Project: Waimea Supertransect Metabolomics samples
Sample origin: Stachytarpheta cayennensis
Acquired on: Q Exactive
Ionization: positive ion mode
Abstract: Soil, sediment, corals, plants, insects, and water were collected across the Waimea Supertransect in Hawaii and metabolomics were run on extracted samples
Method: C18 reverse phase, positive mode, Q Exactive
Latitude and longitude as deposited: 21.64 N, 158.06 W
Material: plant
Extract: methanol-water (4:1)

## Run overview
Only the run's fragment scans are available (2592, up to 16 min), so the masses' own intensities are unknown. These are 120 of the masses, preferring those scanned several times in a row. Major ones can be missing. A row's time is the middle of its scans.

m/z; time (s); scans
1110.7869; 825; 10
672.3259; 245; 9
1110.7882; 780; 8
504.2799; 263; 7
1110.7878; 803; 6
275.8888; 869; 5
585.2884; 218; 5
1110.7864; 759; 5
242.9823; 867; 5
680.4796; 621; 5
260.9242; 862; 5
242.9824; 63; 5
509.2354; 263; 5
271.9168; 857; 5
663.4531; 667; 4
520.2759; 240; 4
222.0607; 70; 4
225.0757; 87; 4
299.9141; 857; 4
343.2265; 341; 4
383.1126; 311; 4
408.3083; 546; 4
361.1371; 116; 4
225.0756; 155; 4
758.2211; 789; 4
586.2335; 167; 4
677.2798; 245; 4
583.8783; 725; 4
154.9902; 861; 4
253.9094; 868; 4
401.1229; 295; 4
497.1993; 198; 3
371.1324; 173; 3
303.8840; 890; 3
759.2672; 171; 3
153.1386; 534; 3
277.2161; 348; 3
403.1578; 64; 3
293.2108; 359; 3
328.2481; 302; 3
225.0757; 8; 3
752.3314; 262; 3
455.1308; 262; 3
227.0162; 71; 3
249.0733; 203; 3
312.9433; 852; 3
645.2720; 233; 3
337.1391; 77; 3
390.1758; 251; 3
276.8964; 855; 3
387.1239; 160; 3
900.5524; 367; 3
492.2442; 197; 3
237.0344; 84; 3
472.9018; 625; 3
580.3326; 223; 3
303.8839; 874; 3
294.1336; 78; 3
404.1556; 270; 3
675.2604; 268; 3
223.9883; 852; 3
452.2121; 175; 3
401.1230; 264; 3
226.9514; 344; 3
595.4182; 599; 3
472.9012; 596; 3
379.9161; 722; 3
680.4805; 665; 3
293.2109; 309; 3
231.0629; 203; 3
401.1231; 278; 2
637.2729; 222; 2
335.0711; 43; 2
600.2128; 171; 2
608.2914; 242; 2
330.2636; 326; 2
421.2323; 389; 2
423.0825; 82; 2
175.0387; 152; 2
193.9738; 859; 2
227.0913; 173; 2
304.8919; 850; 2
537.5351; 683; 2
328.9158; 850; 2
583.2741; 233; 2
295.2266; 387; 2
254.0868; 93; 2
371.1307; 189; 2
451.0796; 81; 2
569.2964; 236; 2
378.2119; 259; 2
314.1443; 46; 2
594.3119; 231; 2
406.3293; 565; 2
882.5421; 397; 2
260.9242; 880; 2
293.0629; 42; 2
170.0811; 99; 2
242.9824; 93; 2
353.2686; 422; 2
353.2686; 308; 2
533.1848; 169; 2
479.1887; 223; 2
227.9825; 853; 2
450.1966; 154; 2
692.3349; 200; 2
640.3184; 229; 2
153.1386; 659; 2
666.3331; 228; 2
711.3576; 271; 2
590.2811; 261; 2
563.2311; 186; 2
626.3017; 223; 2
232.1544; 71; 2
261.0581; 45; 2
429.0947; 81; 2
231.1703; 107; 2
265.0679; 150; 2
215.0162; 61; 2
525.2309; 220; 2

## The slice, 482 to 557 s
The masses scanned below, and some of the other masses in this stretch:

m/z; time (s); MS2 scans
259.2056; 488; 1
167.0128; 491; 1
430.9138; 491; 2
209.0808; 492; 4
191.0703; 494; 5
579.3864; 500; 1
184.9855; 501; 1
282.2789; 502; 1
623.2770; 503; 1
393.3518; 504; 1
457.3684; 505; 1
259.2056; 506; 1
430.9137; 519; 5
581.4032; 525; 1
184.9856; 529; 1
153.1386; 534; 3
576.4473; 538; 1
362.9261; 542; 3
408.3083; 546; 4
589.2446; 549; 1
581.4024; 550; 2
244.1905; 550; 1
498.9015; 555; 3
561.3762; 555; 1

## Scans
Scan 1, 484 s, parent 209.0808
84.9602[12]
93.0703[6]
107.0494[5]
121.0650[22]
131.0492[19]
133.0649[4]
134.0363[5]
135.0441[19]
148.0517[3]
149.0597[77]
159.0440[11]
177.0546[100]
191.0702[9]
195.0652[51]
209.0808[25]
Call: Ion formula C11H13O4+; adduct and structure open.
Fragment ions: 209.0808 precursor; 195.0652 C10H11O4+; 191.0702 C11H11O3+; 177.0546 C10H9O3+; 159.0440 C10H7O2+; 149.0597 C9H9O2+; 135.0441 C8H7O2+; 133.0649 C9H9O+; 131.0492 C9H7O+; 121.0650 C8H9O+; 107.0494 C7H7O+; 93.0703 C7H9+

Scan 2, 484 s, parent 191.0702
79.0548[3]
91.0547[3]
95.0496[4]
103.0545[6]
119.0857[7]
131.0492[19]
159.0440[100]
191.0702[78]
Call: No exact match. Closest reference: Sinapyl alcohol, COc1cc(C=CCO)cc(OC)c1O ([M+H-H2O]+ 193.0859), shifted by -2.0157 (-H2). 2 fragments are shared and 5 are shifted. That gives C11H11O3+. The link is tentative.
Fragment ions: 191.0702 precursor; 159.0440 C10H7O2+; 131.0492 C9H7O+; 119.0857 C9H11+; 103.0545 C8H7+; 95.0496 C6H7O+; 91.0547 C7H7+; 79.0548 C6H7+

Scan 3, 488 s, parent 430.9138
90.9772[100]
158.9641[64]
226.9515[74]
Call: Reads as salt cluster ion.

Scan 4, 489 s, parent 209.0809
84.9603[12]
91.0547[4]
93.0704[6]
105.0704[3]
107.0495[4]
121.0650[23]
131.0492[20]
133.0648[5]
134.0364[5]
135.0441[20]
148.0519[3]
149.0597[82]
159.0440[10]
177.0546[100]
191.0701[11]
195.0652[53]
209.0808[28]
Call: Ion formula C11H13O4+; adduct and structure open.
Fragment ions: 209.0808 precursor; 195.0652 C10H11O4+; 191.0701 C11H11O3+; 177.0546 C10H9O3+; 159.0440 C10H7O2+; 149.0597 C9H9O2+; 135.0441 C8H7O2+; 133.0648 C9H9O+; 131.0492 C9H7O+; 121.0650 C8H9O+; 107.0495 C7H7O+; 93.0704 C7H9+

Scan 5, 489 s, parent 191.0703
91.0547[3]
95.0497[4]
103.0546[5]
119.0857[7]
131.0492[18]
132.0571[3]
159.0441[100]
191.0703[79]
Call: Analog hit: Sinapyl alcohol | COc1cc(C=CCO)cc(OC)c1O | [M+H-H2O]+ | delta -2.0157 | -H2. 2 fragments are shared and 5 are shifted. That gives C11H11O3+. The scaffold is a hypothesis.
Fragment ions: 191.0703 precursor; 159.0441 C10H7O2+; 131.0492 C9H7O+; 119.0857 C9H11+; 103.0546 C8H7+; 95.0497 C6H7O+; 91.0547 C7H7+

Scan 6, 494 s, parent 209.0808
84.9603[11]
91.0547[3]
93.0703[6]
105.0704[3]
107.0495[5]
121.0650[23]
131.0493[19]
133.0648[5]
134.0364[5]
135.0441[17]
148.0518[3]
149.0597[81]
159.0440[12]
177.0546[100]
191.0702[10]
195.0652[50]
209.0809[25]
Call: Ion formula C11H13O4+; adduct and structure open.
Fragment ions: 209.0809 precursor; 195.0652 C10H11O4+; 191.0702 C11H11O3+; 177.0546 C10H9O3+; 159.0440 C10H7O2+; 149.0597 C9H9O2+; 135.0441 C8H7O2+; 133.0648 C9H9O+; 131.0493 C9H7O+; 121.0650 C8H9O+; 107.0495 C7H7O+; 93.0703 C7H9+

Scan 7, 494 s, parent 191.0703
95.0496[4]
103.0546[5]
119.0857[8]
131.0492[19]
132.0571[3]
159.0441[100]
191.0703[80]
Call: Level 3: related to the [M+H-H2O]+ ion of Sinapyl alcohol, COc1cc(C=CCO)cc(OC)c1O, with -H2 (-2.0157 Da). 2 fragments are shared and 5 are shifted. Ion formula C11H11O3+. The formula is firmer than the structure.
Fragment ions: 191.0703 precursor; 159.0441 C10H7O2+; 131.0492 C9H7O+; 119.0857 C9H11+; 103.0546 C8H7+; 95.0496 C6H7O+

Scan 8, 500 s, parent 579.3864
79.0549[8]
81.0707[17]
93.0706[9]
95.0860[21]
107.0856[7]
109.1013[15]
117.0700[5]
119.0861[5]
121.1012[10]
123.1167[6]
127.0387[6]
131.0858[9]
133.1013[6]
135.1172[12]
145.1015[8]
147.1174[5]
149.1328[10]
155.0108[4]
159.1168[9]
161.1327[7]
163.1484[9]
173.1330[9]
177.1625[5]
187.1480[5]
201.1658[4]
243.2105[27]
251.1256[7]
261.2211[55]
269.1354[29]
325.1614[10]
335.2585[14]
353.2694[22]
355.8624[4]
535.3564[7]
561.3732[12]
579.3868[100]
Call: By mass alone: 173.1330 C13H17+, 163.1484 C12H19+, 161.1327 C12H17+, 159.1168 C12H15+, 149.1328 C11H17+, 147.1174 C11H15+, 145.1015 C11H13+, 135.1172 C10H15+, 133.1013 C10H13+, 131.0858 C10H11+, 127.0387 C6H7O3+, 123.1167 C9H15+, 121.1012 C9H13+, 119.0861 C9H11+, 117.0700 C9H9+, 109.1013 C8H13+, 107.0856 C8H11+, 95.0860 C7H11+, 93.0706 C7H9+.

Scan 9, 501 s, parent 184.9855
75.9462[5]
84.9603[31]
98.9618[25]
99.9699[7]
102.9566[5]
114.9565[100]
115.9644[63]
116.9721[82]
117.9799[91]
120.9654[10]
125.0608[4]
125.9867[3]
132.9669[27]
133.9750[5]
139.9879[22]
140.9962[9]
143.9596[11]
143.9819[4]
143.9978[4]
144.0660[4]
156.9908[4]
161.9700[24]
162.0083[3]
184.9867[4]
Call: Reads as inorganic or metal-containing ion.

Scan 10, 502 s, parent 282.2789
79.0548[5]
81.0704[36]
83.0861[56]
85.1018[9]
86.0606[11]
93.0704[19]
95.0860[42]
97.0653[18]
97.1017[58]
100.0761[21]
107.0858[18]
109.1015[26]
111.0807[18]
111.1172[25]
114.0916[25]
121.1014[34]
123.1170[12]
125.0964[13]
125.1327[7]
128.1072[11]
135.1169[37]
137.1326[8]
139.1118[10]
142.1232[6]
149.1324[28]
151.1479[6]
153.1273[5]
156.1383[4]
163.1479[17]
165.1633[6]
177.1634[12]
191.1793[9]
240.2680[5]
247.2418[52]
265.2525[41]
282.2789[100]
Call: Tentatively the lipid FA 18:1 amide (C18H35NO, [M+H]+).
Fragment ions: 282.2789 precursor; 265.2525 C18H33O+; 247.2418 C18H31+; 165.1633 C12H21+; 156.1383 C9H18NO+; 153.1273 C10H17O+; 151.1479 C11H19+; 149.1324 C11H17+; 142.1232 C8H16NO+; 139.1118 C9H15O+; 137.1326 C10H17+; 135.1169 C10H15+; 128.1072 C7H14NO+; 125.1327 C9H17+; 125.0964 C8H13O+; 123.1170 C9H15+; 121.1014 C9H13+; 114.0916 C6H12NO+; 111.1172 C8H15+; 111.0807 C7H11O+; 109.1015 C8H13+; 107.0858 C8H11+; 100.0761 C5H10NO+; 97.1017 C7H13+; 97.0653 C6H9O+; 95.0860 C7H11+; 93.0704 C7H9+; 86.0606 C4H8NO+; 85.1018 C6H13+; 83.0861 C6H11+; 81.0704 C6H9+; 79.0548 C6H7+

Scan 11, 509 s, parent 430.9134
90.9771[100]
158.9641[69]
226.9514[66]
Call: Reads as salt cluster ion.

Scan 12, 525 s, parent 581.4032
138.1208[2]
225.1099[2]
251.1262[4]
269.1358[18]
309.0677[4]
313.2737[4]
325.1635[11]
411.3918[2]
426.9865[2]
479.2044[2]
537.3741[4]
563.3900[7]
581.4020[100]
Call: Best ion formula, uncertain: C31H58NaO8+.
Fragment ions: 581.4020 precursor; 325.1635 C15H26NaO6+; 313.2737 C19H37O3+; 269.1358 C12H22NaO5+; 251.1262 C12H20NaO4+; 225.1099 C10H18NaO4+

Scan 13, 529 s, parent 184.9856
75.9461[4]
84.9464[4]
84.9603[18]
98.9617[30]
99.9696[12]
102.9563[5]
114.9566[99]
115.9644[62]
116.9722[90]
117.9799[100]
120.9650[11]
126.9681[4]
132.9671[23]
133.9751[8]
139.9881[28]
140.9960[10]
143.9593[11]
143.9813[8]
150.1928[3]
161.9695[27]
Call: Reads as inorganic or metal-containing ion.

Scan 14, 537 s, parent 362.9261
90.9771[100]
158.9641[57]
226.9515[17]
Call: Reads as salt cluster ion.

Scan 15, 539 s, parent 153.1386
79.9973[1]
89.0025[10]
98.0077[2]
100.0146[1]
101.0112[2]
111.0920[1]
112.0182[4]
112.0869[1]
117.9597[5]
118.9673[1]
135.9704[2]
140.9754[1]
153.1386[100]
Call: By mass alone: 111.0920 C6H11N2+.

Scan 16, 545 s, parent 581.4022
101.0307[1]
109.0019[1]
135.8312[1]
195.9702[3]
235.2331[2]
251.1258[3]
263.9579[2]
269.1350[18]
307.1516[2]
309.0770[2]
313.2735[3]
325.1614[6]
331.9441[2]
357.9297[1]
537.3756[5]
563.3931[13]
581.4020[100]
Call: Ion formula C31H58NaO8+; adduct and structure open.

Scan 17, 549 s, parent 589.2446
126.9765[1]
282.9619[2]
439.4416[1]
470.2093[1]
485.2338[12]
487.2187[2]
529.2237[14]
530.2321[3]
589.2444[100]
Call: Best ion formula, uncertain: C35H33N4O5+.
Fragment ions: 589.2444 precursor; 529.2237 C33H29N4O3+; 470.2093 C28H28N3O4+
Chance of each structure for C35H32N4O5 [M+H]+: C=CC1=C(C)c2cc3[nH]c(c(C=CC(=O)O)c3C)c3c4nc(cc5[nH]c(cc1n2)c(C)c5CC)C(C)=C4C(=O)C3C(=O)OC 27%; other 73%

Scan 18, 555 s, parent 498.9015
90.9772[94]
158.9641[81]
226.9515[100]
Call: Reads as salt cluster ion.

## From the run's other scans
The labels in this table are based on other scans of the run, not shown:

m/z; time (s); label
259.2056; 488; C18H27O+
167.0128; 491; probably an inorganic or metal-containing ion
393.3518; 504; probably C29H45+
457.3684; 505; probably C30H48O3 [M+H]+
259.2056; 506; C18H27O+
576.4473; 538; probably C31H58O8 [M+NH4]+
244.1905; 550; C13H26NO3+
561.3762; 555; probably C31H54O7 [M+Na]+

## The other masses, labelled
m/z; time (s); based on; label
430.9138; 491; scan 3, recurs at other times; probably a salt cluster ion (perhaps background, or a peak's tail)
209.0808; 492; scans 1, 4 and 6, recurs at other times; C11H13O4+ (perhaps background, or a peak's tail)
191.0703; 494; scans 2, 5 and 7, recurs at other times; C11H11O3+ (perhaps background, or a peak's tail)
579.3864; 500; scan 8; no label
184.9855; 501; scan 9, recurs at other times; probably an inorganic or metal-containing ion (perhaps background, or a peak's tail)
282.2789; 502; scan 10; tentatively FA 18:1 amide, C18H35NO [M+H]+, usually a lab contaminant
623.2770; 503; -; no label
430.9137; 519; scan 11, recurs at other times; probably a salt cluster ion (perhaps background, or a peak's tail)
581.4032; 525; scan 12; tentatively C31H58NaO8+
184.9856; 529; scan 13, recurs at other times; probably an inorganic or metal-containing ion (perhaps background, or a peak's tail)
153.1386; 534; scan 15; no label
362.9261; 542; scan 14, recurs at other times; probably a salt cluster ion (perhaps background, or a peak's tail)
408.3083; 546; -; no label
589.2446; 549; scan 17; tentatively C35H33N4O5+
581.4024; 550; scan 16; probably C31H58NaO8+
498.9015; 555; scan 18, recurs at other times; probably a salt cluster ion (perhaps background, or a peak's tail)